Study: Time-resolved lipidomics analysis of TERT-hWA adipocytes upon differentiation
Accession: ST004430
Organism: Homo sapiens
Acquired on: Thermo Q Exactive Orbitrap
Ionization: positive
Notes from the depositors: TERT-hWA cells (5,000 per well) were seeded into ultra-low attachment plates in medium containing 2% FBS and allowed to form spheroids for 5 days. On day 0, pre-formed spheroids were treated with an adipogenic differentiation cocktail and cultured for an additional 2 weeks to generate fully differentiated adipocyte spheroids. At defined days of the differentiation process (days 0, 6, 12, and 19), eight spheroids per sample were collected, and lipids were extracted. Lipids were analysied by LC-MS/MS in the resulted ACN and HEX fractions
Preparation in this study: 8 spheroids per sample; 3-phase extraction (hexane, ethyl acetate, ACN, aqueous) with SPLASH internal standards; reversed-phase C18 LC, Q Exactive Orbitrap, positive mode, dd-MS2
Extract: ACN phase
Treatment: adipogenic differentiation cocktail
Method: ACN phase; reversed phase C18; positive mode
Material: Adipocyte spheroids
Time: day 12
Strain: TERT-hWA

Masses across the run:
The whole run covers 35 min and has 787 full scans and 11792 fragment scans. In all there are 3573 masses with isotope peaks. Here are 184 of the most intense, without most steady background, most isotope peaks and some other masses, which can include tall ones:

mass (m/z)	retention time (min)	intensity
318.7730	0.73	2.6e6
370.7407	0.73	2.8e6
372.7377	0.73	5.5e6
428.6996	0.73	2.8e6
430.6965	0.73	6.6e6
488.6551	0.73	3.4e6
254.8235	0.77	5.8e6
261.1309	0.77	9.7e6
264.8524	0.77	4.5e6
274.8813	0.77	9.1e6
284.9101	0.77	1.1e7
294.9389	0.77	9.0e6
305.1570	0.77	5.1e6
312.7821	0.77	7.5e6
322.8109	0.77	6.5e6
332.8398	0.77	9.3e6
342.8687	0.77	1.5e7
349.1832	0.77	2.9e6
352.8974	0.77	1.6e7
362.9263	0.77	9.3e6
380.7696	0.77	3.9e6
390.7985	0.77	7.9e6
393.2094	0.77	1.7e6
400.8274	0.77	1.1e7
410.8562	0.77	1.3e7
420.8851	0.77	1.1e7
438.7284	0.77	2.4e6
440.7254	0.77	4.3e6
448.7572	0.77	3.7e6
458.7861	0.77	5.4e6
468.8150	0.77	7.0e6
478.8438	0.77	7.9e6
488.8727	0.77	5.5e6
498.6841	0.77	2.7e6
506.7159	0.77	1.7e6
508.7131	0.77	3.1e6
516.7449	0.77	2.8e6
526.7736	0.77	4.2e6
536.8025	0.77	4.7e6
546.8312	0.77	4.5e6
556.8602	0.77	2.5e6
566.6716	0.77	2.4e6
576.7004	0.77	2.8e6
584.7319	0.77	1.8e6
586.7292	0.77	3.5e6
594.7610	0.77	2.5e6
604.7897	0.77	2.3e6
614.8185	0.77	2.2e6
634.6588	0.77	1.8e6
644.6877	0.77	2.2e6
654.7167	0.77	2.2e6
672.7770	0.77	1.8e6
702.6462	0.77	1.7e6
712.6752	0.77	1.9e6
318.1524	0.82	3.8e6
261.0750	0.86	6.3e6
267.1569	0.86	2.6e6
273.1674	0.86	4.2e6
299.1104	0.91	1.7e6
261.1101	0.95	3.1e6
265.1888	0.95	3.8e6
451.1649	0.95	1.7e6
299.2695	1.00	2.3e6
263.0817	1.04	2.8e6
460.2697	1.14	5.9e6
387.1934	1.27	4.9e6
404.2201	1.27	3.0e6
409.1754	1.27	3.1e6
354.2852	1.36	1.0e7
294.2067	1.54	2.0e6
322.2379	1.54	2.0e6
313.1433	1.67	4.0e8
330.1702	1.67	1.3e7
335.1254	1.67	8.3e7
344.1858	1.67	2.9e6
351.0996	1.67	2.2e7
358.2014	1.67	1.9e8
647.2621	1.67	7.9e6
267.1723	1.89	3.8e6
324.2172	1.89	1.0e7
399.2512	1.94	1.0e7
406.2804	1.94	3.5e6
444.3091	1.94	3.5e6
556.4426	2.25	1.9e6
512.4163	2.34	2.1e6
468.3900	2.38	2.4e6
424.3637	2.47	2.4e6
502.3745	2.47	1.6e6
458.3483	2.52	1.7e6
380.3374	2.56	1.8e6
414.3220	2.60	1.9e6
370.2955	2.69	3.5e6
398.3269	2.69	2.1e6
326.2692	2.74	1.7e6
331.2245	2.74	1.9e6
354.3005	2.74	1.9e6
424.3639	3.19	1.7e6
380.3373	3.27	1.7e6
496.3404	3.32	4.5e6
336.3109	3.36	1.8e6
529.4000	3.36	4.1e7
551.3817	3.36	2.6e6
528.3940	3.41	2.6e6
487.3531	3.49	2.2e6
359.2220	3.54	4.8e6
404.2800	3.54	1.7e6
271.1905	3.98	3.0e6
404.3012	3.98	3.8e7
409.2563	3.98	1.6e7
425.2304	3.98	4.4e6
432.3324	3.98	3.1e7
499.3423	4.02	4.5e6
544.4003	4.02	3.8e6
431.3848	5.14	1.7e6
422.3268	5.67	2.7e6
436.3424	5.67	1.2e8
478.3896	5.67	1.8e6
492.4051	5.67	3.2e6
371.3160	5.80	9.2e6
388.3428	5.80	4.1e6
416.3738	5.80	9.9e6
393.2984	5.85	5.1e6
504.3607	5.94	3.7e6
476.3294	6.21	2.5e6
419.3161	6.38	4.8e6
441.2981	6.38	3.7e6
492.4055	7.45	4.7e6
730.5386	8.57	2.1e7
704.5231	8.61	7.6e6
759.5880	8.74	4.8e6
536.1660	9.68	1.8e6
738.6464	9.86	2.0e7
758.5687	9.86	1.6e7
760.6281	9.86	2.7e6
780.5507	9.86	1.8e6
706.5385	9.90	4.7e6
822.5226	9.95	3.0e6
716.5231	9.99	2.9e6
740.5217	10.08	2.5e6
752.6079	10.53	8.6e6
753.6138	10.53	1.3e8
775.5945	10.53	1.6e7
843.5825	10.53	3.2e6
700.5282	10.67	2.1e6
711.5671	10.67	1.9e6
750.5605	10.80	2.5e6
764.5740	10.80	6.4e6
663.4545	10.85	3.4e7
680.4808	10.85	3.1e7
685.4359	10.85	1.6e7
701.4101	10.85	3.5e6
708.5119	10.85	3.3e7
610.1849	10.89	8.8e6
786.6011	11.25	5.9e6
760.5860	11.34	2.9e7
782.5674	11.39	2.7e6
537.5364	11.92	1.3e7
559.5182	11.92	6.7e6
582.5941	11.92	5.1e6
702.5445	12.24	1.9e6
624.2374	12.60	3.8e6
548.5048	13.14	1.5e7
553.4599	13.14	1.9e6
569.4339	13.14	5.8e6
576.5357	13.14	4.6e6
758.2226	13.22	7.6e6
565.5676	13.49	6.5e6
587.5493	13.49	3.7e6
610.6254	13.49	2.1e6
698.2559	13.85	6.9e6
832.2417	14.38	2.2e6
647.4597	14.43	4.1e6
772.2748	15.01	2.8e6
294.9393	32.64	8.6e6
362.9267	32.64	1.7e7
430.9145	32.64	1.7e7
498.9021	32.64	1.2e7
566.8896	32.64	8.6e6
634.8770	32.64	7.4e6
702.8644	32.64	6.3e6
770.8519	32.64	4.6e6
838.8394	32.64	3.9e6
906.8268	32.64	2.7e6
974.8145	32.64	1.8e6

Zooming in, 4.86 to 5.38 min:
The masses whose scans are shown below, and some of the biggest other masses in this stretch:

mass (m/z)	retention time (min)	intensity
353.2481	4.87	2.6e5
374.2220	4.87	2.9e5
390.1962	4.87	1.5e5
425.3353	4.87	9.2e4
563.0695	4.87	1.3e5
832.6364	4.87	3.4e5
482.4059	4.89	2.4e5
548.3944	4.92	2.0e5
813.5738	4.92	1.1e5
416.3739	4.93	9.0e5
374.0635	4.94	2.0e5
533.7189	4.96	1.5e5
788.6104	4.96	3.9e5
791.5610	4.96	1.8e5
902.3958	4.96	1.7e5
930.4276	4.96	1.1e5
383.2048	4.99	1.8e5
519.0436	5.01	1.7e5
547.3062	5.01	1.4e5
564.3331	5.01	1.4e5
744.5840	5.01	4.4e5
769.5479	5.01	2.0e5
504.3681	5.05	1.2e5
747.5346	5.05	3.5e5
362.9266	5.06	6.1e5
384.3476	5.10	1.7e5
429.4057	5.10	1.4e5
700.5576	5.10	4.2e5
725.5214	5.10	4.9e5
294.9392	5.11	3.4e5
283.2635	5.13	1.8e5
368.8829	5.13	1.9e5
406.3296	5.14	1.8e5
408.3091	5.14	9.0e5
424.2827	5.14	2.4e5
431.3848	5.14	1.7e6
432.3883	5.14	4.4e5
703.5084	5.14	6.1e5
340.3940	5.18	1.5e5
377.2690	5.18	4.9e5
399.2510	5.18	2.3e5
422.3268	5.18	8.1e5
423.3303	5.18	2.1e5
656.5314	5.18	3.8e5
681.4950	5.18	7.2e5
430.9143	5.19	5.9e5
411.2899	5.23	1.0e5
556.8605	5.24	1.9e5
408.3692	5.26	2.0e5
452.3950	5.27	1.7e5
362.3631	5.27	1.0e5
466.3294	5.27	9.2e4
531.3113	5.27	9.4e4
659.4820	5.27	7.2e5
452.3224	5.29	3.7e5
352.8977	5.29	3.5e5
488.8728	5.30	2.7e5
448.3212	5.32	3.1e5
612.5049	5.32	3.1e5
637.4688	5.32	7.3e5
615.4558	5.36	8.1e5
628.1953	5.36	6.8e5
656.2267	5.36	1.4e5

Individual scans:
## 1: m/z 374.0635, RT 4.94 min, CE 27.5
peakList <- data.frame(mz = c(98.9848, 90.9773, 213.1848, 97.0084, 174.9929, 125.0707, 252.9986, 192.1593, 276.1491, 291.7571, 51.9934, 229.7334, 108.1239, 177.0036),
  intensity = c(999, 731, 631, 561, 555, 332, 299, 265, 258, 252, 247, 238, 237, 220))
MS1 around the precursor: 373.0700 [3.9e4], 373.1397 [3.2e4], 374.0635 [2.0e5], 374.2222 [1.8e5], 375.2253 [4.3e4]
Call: Likely inorganic or metal-containing ion. This scan alone may not settle the call. The spectrum may be mixed.

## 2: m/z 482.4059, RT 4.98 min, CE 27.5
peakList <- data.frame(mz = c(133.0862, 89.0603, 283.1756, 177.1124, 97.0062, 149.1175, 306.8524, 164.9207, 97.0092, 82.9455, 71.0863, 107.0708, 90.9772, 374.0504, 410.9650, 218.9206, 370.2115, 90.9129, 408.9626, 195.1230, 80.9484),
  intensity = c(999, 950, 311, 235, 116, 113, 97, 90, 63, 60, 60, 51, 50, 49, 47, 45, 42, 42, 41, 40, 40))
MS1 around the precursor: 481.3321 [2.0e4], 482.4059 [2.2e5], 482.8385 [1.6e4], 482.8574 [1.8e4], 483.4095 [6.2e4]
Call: Ion C25H56NO7+, likely [M+NH4]+ of C25H52O7; structure open.
Assigned peaks: 71.0863 = C5H11+; 107.0708 = C4H11O3+; 149.1175 = C7H17O3+; 195.1230 = C8H19O5+; 283.1756 = C12H27O7+
Possible structures for C25H52O7 [M+NH4]+ (probability): CCCCCCCCCCCCCOCCOCCOCCOCCOCCOCCO, p=27%; CCCCCCCCCCCC(C)OCCOCCOCCOCCOCCOCCO (in silico), p=8%; not listed, p=65%

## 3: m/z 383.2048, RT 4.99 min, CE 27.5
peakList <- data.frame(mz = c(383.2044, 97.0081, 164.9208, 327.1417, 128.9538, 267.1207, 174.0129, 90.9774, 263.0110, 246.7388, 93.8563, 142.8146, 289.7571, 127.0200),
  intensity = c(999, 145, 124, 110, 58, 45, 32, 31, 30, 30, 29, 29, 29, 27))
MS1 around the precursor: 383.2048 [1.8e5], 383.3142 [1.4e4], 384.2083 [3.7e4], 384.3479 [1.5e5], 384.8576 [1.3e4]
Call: Tentative composition C18H32NaO7+.

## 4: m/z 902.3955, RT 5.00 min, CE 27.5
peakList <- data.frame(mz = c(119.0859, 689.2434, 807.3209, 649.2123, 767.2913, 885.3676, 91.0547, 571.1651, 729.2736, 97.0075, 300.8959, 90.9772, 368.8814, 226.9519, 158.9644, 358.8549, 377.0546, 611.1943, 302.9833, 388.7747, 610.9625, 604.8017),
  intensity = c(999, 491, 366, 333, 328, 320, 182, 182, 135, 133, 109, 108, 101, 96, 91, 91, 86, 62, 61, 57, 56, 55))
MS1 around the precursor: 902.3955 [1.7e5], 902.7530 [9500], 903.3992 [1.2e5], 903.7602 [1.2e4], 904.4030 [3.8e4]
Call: Tentative composition C53H62NO8P2+. Another ion of the same compound would help confirm this.
Assigned peaks: 91.0547 = C7H7+; 119.0859 = C9H11+; 226.9519 = C4H5O7P2+; 302.9833 = C10H9O7P2+; 571.1651 = C29H33O8P2+; 649.2123 = C35H39O8P2+; 689.2434 = C38H43O8P2+; 767.2913 = C44H49O8P2+; 807.3209 = C47H53O8P2+ loss of C6H9N

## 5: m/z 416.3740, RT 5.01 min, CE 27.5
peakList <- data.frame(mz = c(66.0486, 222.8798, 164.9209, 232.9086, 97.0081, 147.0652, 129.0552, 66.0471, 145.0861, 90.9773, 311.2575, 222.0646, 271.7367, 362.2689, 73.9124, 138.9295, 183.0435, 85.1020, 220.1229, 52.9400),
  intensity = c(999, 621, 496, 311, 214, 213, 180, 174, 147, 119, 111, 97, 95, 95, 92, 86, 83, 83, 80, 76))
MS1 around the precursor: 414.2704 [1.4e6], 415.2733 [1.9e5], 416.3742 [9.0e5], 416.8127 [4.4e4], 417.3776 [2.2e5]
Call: Tentative composition C24H50NO4+. Much of the strong signal is not assigned to this ion.

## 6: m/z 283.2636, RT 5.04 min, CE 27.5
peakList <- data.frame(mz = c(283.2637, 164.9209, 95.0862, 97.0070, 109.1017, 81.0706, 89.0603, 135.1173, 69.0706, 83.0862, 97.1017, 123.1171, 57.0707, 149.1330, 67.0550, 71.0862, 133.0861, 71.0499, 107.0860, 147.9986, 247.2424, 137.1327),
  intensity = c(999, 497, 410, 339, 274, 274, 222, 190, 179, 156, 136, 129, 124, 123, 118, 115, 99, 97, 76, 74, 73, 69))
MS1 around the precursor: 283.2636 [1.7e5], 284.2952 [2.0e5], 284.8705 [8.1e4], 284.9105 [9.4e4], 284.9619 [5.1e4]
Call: Ion C18H35O2+, likely [M+H]+ of C18H34O2; structure open.
Assigned peaks: 57.0707 = C4H9+; 67.0550 = C5H7+; 69.0706 = C5H9+; 71.0499 = C4H7O+; 71.0862 = C5H11+; 81.0706 = C6H9+; 83.0862 = C6H11+; 95.0862 = C7H11+; 97.1017 = C7H13+; 107.0860 = C8H11+; 109.1017 = C8H13+; 123.1171 = C9H15+; 135.1173 = C10H15+; 137.1327 = C10H17+; 149.1330 = C11H17+; 247.2424 = C18H31+ loss of 2 H2O; 283.2637 = precursor

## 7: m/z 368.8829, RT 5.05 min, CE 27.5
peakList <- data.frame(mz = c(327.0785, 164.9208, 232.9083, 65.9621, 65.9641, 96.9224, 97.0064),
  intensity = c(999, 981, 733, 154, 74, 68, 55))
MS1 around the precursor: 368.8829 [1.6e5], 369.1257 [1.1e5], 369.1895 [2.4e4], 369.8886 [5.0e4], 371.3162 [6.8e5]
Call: Likely inorganic or metal-containing ion. The spectrum may be mixed.

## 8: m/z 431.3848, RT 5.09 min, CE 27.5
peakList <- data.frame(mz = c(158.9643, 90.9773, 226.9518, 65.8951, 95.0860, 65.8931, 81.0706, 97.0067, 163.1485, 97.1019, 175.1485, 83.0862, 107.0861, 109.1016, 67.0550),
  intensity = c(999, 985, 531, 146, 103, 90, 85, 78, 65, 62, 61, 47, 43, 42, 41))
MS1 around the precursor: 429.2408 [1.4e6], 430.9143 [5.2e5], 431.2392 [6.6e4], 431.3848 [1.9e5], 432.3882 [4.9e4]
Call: Low-mass fragments fit 163.1485 C12H19+, 97.1019 C7H13+, 95.0860 C7H11+. No confident formula. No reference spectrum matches. The spectrum may be mixed.

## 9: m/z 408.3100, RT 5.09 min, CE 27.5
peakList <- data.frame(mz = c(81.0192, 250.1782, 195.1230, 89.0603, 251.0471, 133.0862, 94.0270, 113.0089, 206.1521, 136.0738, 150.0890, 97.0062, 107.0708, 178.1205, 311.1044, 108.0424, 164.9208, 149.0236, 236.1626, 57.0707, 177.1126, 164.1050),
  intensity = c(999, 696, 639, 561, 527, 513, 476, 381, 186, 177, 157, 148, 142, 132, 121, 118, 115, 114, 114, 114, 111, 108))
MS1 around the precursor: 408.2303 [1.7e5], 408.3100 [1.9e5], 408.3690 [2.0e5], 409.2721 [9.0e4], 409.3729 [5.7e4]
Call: Tentative composition C22H43NNaO4+. The spectrum may be mixed.
Assigned peaks: 57.0707 = C4H9+; 94.0270 = C3H5NNaO+; 107.0708 = C4H11O3+; 108.0424 = C4H7NNaO+; 136.0738 = C6H11NNaO+; 150.0890 = C7H13NNaO+; 164.1050 = C8H15NNaO+; 178.1205 = C9H17NNaO+; 206.1521 = C11H21NNaO+; 236.1626 = C12H23NNaO2+; 250.1782 = C13H25NNaO2+

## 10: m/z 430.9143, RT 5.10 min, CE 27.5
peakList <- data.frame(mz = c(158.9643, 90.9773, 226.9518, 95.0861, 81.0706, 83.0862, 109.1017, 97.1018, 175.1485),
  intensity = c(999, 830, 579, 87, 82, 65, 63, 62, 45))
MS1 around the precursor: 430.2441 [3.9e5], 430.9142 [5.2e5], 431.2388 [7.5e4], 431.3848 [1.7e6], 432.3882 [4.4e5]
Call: Likely salt cluster ion. The spectrum may be mixed.

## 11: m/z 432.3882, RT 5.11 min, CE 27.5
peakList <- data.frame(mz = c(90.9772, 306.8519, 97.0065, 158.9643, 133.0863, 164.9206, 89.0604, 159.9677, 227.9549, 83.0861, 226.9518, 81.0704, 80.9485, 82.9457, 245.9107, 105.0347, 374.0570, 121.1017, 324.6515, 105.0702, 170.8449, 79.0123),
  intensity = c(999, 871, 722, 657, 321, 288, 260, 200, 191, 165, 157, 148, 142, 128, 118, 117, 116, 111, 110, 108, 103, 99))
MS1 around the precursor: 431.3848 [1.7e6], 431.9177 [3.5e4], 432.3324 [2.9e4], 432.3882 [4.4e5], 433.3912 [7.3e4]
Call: Low-mass fragments fit 133.0863 C6H13O3+, 121.1017 C9H13+, 105.0702 C8H9+, 89.0604 C4H9O2+, 83.0861 C6H11+, 81.0704 C6H9+. No confident formula. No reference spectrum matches.

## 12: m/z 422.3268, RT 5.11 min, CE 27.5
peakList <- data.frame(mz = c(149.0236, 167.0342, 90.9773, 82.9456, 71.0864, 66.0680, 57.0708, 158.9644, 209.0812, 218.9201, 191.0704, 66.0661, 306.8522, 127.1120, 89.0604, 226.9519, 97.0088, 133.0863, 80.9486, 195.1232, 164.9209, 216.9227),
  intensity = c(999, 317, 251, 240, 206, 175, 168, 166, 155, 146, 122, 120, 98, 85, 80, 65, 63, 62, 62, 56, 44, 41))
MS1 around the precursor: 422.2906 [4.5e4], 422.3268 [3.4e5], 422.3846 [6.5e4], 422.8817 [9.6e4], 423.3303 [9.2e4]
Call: Ion C25H44NO4+, likely [M+NH4]+ of C25H40O4; structure open.
Assigned peaks: 57.0708 = C4H9+; 71.0864 = C5H11+; 127.1120 = C8H15O+; 149.0236 = C8H5O3+; 167.0342 = C8H7O4+; 191.0704 = C11H11O3+; 209.0812 = C11H13O4+
Possible structures for C25H40O4 [M+NH4]+ (probability): 3-O-nonyl 1-O-octyl benzene-1,3-dicarboxylate, CCCCCCCCCOC(=O)c1cccc(C(=O)OCCCCCCCC)c1, p=4%; 1-O-propyl 3-O-tetradecyl benzene-1,3-dicarboxylate, CCCCCCCCCCCCCCOC(=O)c1cccc(C(=O)OCCC)c1, p=4%; 1-O-propyl 4-O-tetradecyl benzene-1,4-dicarboxylate, CCCCCCCCCCCCCCOC(=O)c1ccc(C(=O)OCCC)cc1, p=4%; not listed, p=88%

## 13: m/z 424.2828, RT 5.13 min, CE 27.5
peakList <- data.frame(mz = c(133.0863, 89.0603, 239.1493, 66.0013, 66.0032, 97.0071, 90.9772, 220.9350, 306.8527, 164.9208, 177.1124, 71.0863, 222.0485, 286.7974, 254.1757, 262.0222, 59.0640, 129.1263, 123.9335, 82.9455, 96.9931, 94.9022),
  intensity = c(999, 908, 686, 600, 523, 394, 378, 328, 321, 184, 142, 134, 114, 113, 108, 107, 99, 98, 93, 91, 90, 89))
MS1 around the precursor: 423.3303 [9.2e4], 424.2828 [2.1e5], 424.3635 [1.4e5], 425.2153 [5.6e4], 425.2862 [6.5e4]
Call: Low-mass fragments fit 133.0863 C6H13O3+, 89.0603 C4H9O2+. Formula candidates: C20H43NO6P+ 0.18. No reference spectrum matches.

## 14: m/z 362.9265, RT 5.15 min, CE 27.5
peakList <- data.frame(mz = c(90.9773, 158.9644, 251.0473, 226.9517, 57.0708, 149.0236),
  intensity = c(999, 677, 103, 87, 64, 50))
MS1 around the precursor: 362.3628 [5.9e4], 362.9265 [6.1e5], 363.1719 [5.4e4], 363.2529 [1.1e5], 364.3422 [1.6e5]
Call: Likely salt cluster ion.

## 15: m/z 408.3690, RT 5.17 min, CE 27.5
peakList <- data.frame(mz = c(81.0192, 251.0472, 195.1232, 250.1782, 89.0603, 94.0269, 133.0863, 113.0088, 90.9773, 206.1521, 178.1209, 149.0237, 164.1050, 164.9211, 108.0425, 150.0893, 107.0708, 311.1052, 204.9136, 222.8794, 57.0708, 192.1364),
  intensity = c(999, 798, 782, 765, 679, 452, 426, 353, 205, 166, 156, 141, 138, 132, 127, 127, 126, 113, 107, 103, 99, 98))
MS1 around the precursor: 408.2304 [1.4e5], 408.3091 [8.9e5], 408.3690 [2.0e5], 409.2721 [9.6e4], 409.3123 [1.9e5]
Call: Ion C22H50NO5+, likely [M+NH4]+ of C22H46O5; structure open. The spectrum may be mixed.
Assigned peaks: 57.0708 = C4H9+; 107.0708 = C4H11O3+; 195.1232 = C8H19O5+
Possible structures for C22H46O5 [M+NH4]+ (probability): 2-[2-[2-(2-tetradecoxyethoxy)ethoxy]ethoxy]ethanol, CCCCCCCCCCCCCCOCCOCCOCCOCCO, p=41%; not listed, p=59%

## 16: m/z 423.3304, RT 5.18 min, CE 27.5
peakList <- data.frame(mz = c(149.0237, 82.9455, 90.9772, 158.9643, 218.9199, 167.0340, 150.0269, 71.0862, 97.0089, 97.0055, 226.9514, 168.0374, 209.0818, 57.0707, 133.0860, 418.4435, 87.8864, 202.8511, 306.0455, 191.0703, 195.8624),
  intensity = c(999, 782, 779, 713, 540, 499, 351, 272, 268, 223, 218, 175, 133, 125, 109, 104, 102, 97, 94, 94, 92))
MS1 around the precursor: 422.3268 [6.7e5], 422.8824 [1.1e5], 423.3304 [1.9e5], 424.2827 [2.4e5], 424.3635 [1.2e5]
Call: Tentative composition C25H44NO4+. The selected precursor is its M+1 isotope peak.

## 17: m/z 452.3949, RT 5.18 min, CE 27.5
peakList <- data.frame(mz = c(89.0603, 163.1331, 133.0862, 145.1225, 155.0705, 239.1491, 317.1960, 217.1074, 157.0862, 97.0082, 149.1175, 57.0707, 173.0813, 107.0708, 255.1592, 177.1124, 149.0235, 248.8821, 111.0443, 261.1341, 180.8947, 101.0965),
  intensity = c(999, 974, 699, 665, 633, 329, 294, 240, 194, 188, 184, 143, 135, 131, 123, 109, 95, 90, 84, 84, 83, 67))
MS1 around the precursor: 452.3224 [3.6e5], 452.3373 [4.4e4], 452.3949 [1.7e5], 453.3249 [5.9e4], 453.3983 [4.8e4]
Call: Ion C24H54NO6+, likely [M+NH4]+ of C24H50O6; structure open. The spectrum may be mixed.
Assigned peaks: 57.0707 = C4H9+; 101.0965 = C6H13O+; 107.0708 = C4H11O3+; 111.0443 = C6H7O2+; 145.1225 = C8H17O2+; 149.1175 = C7H17O3+; 155.0705 = C8H11O3+; 157.0862 = C8H13O3+; 163.1331 = C8H19O3+; 173.0813 = C8H13O4+; 239.1491 = C10H23O6+
Possible structures for C24H50O6 [M+NH4]+ (probability): CCCCCCCCCCCCCCOCCOCCOCCOCCOCCO, p=19%; CCCCCCCCCCOCCOCCOCCOCCOCCOCCCC, p=9%; not listed, p=72%

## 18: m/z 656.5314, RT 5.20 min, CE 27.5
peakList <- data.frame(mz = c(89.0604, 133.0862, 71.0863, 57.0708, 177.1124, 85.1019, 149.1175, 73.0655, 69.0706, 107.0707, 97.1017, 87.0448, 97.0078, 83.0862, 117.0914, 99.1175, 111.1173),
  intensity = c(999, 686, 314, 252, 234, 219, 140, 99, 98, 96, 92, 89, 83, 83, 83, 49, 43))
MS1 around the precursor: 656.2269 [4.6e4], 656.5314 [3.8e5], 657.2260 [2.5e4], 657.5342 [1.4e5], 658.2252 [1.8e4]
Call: [M+NH4]+ of C34H70O10; a weak lead is CCCCCCCCCCCCCCCCOCCOCCOCCOCCOCCOCCOCCOCCOCCO or something close to it.
Assigned peaks: 57.0708 = C4H9+; 69.0706 = C5H9+; 71.0863 = C5H11+; 73.0655 = C4H9O+; 83.0862 = C6H11+; 85.1019 = C6H13+; 87.0448 = C4H7O2+; 97.1017 = C7H13+; 99.1175 = C7H15+; 107.0707 = C4H11O3+; 111.1173 = C8H15+; 117.0914 = C6H13O2+; 149.1175 = C7H17O3+

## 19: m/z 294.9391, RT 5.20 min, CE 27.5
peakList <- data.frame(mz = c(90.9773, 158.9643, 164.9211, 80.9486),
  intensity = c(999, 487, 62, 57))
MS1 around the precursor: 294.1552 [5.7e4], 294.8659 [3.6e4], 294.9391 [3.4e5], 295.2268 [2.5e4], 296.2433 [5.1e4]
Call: Likely salt cluster ion.

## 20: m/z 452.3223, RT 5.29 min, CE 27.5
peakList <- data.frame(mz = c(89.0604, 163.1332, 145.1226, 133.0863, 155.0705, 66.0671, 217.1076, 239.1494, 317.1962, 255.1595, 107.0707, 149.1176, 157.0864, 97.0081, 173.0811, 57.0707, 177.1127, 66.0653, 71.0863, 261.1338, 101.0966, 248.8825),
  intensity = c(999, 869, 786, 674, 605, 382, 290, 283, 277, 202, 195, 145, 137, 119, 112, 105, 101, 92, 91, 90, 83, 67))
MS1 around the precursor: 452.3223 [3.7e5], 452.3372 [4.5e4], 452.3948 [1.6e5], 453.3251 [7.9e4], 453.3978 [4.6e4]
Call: Likely Bis[2-(2-butoxyethoxy)ethyl] hexandioate, CCCCOCCOCCOC(=O)CCCCC(=O)OCCOCCOCCCC (C22H42O8, [M+NH4]+).
Assigned peaks: 57.0707 = C4H9+; 71.0863 = C5H11+; 89.0604 = C4H9O2+; 101.0966 = C6H13O+; 107.0707 = C4H11O3+; 133.0863 = C6H13O3+; 145.1226 = C8H17O2+; 149.1176 = C7H17O3+; 155.0705 = C8H11O3+; 157.0864 = C8H13O3+; 163.1332 = C8H19O3+; 173.0811 = C8H13O4+; 177.1127 = C8H17O4+; 217.1076 = C10H17O5+; 239.1494 = C10H23O6+
Possible structures for C22H42O8 [M+NH4]+ (probability): Bis[2-(2-butoxyethoxy)ethyl] hexandioate, CCCCOCCOCCOC(=O)CCCCC(=O)OCCOCCOCCCC, p=71%; not listed, p=29%

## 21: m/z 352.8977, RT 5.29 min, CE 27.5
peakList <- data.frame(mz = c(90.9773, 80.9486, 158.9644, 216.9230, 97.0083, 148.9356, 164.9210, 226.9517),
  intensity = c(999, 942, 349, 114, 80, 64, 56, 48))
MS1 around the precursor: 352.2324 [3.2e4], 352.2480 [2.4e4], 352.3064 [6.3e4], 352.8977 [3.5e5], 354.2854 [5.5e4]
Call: Likely inorganic or metal-containing ion.

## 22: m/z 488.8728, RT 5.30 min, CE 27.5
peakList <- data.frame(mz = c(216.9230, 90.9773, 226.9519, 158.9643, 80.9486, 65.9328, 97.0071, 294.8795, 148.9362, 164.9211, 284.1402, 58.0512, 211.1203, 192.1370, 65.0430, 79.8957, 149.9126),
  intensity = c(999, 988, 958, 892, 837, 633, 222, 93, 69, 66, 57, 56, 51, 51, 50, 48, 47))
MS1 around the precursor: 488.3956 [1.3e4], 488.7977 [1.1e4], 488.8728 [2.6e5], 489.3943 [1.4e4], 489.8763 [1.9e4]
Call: Likely inorganic or metal-containing ion.

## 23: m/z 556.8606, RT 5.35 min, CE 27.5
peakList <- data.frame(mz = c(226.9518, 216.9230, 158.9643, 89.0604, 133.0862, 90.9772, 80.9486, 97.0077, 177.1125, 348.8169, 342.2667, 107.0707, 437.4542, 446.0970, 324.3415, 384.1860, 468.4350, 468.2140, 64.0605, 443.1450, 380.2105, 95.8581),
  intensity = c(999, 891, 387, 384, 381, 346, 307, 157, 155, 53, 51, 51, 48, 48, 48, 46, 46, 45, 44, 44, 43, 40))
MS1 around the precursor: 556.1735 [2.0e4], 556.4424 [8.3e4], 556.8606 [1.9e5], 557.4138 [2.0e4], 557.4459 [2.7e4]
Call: Likely inorganic or metal-containing ion.

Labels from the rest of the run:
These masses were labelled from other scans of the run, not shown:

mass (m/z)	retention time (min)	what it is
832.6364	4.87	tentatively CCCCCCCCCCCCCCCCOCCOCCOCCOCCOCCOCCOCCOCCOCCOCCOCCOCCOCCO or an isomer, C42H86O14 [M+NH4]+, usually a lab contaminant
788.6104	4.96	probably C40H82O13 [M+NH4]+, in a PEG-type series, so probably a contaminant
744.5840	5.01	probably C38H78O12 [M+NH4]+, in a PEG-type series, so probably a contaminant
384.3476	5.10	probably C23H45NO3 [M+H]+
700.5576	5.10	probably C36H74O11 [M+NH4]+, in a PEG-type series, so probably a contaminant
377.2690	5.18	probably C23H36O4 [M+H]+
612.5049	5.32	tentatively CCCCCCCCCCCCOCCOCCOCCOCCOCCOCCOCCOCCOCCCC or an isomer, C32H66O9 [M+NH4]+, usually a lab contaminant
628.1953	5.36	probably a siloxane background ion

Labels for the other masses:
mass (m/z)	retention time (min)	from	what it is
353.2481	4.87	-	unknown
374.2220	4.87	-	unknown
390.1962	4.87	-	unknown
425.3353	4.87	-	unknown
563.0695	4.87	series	likely an ethoxylated polymer, one of a series with steps of C2H4O
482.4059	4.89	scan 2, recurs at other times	probably C25H52O7 [M+NH4]+ (perhaps background, or a peak's tail)
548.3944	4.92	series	likely an ethoxylated polymer, one of a series with steps of C2H4O
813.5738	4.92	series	likely an ethoxylated polymer, one of a series with steps of C2H4O
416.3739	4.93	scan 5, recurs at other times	tentatively C24H50NO4+ (the spectrum may be mixed) (perhaps background, or a peak's tail)
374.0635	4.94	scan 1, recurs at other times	probably an inorganic or metal-containing ion (perhaps background, or a peak's tail)
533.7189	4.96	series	likely an ethoxylated polymer, one of a series with steps of C2H4O
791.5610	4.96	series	likely an ethoxylated polymer, one of a series with steps of C2H4O
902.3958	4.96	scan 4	tentatively C53H62NO8P2+
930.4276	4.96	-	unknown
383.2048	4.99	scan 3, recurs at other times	tentatively C18H32NaO7+ (perhaps background, or a peak's tail)
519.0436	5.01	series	likely an ethoxylated polymer, one of a series with steps of C2H4O
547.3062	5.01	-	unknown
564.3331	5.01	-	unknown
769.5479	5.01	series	likely an ethoxylated polymer, one of a series with steps of C2H4O
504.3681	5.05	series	likely an ethoxylated polymer, one of a series with steps of C2H4O
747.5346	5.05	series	likely an ethoxylated polymer, one of a series with steps of C2H4O
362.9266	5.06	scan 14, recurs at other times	probably a salt cluster ion (perhaps background, or a peak's tail)
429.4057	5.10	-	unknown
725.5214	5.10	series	likely an ethoxylated polymer, one of a series with steps of C2H4O
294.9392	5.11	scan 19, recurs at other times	probably a salt cluster ion (perhaps background, or a peak's tail)
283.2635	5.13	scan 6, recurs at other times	probably C18H34O2 [M+H]+ (perhaps background, or a peak's tail)
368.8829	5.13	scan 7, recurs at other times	probably an inorganic or metal-containing ion (perhaps background, or a peak's tail)
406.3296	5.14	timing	probably [M+Na]+ of the molecule that gives 384.3476 (C23H45NO3)
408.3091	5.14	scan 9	tentatively C22H43NNaO4+ (the spectrum may be mixed)
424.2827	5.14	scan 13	unknown
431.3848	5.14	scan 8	unknown
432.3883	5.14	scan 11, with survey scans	probably an isotope peak of 431.3848
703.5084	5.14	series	likely an ethoxylated polymer, one of a series with steps of C2H4O
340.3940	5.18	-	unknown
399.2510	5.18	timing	probably [M+Na]+ of the molecule that gives 377.2690 (C23H36O4)
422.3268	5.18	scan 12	probably C25H40O4 [M+NH4]+
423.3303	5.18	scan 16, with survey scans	probably an isotope peak of 422.3268
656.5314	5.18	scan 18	tentatively CCCCCCCCCCCCCCCCOCCOCCOCCOCCOCCOCCOCCOCCOCCO or an isomer, C34H70O10 [M+NH4]+, usually a lab contaminant
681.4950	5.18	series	likely an ethoxylated polymer, one of a series with steps of C2H4O
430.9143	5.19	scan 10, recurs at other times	probably a salt cluster ion (perhaps background, or a peak's tail)
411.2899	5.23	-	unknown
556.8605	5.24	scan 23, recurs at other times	probably an inorganic or metal-containing ion (perhaps background, or a peak's tail)
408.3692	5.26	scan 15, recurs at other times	probably C22H46O5 [M+NH4]+ (the spectrum may be mixed) (perhaps background, or a peak's tail)
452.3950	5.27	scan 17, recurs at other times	probably C24H50O6 [M+NH4]+ (the spectrum may be mixed) (perhaps background, or a peak's tail)
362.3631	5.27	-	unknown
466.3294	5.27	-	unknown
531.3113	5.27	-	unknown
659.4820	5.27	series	likely an ethoxylated polymer, one of a series with steps of C2H4O
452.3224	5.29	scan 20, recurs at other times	likely Bis[2-(2-butoxyethoxy)ethyl] hexandioate, C22H42O8 [M+NH4]+, usually a lab contaminant (perhaps background, or a peak's tail)
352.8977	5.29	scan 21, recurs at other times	probably an inorganic or metal-containing ion (perhaps background, or a peak's tail)
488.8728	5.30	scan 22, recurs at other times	probably an inorganic or metal-containing ion (perhaps background, or a peak's tail)
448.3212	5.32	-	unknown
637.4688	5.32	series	likely an ethoxylated polymer, one of a series with steps of C2H4O
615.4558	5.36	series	likely an ethoxylated polymer, one of a series with steps of C2H4O
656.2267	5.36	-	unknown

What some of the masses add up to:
- At 5.10 min, 2 masses probably come from one molecule, C23H45NO3: 384.3476 [M+H]+ and 406.3296 [M+Na]+.
- At 5.18 min, 2 masses probably come from one molecule, C23H36O4: 377.2690 [M+H]+ and 399.2510 [M+Na]+.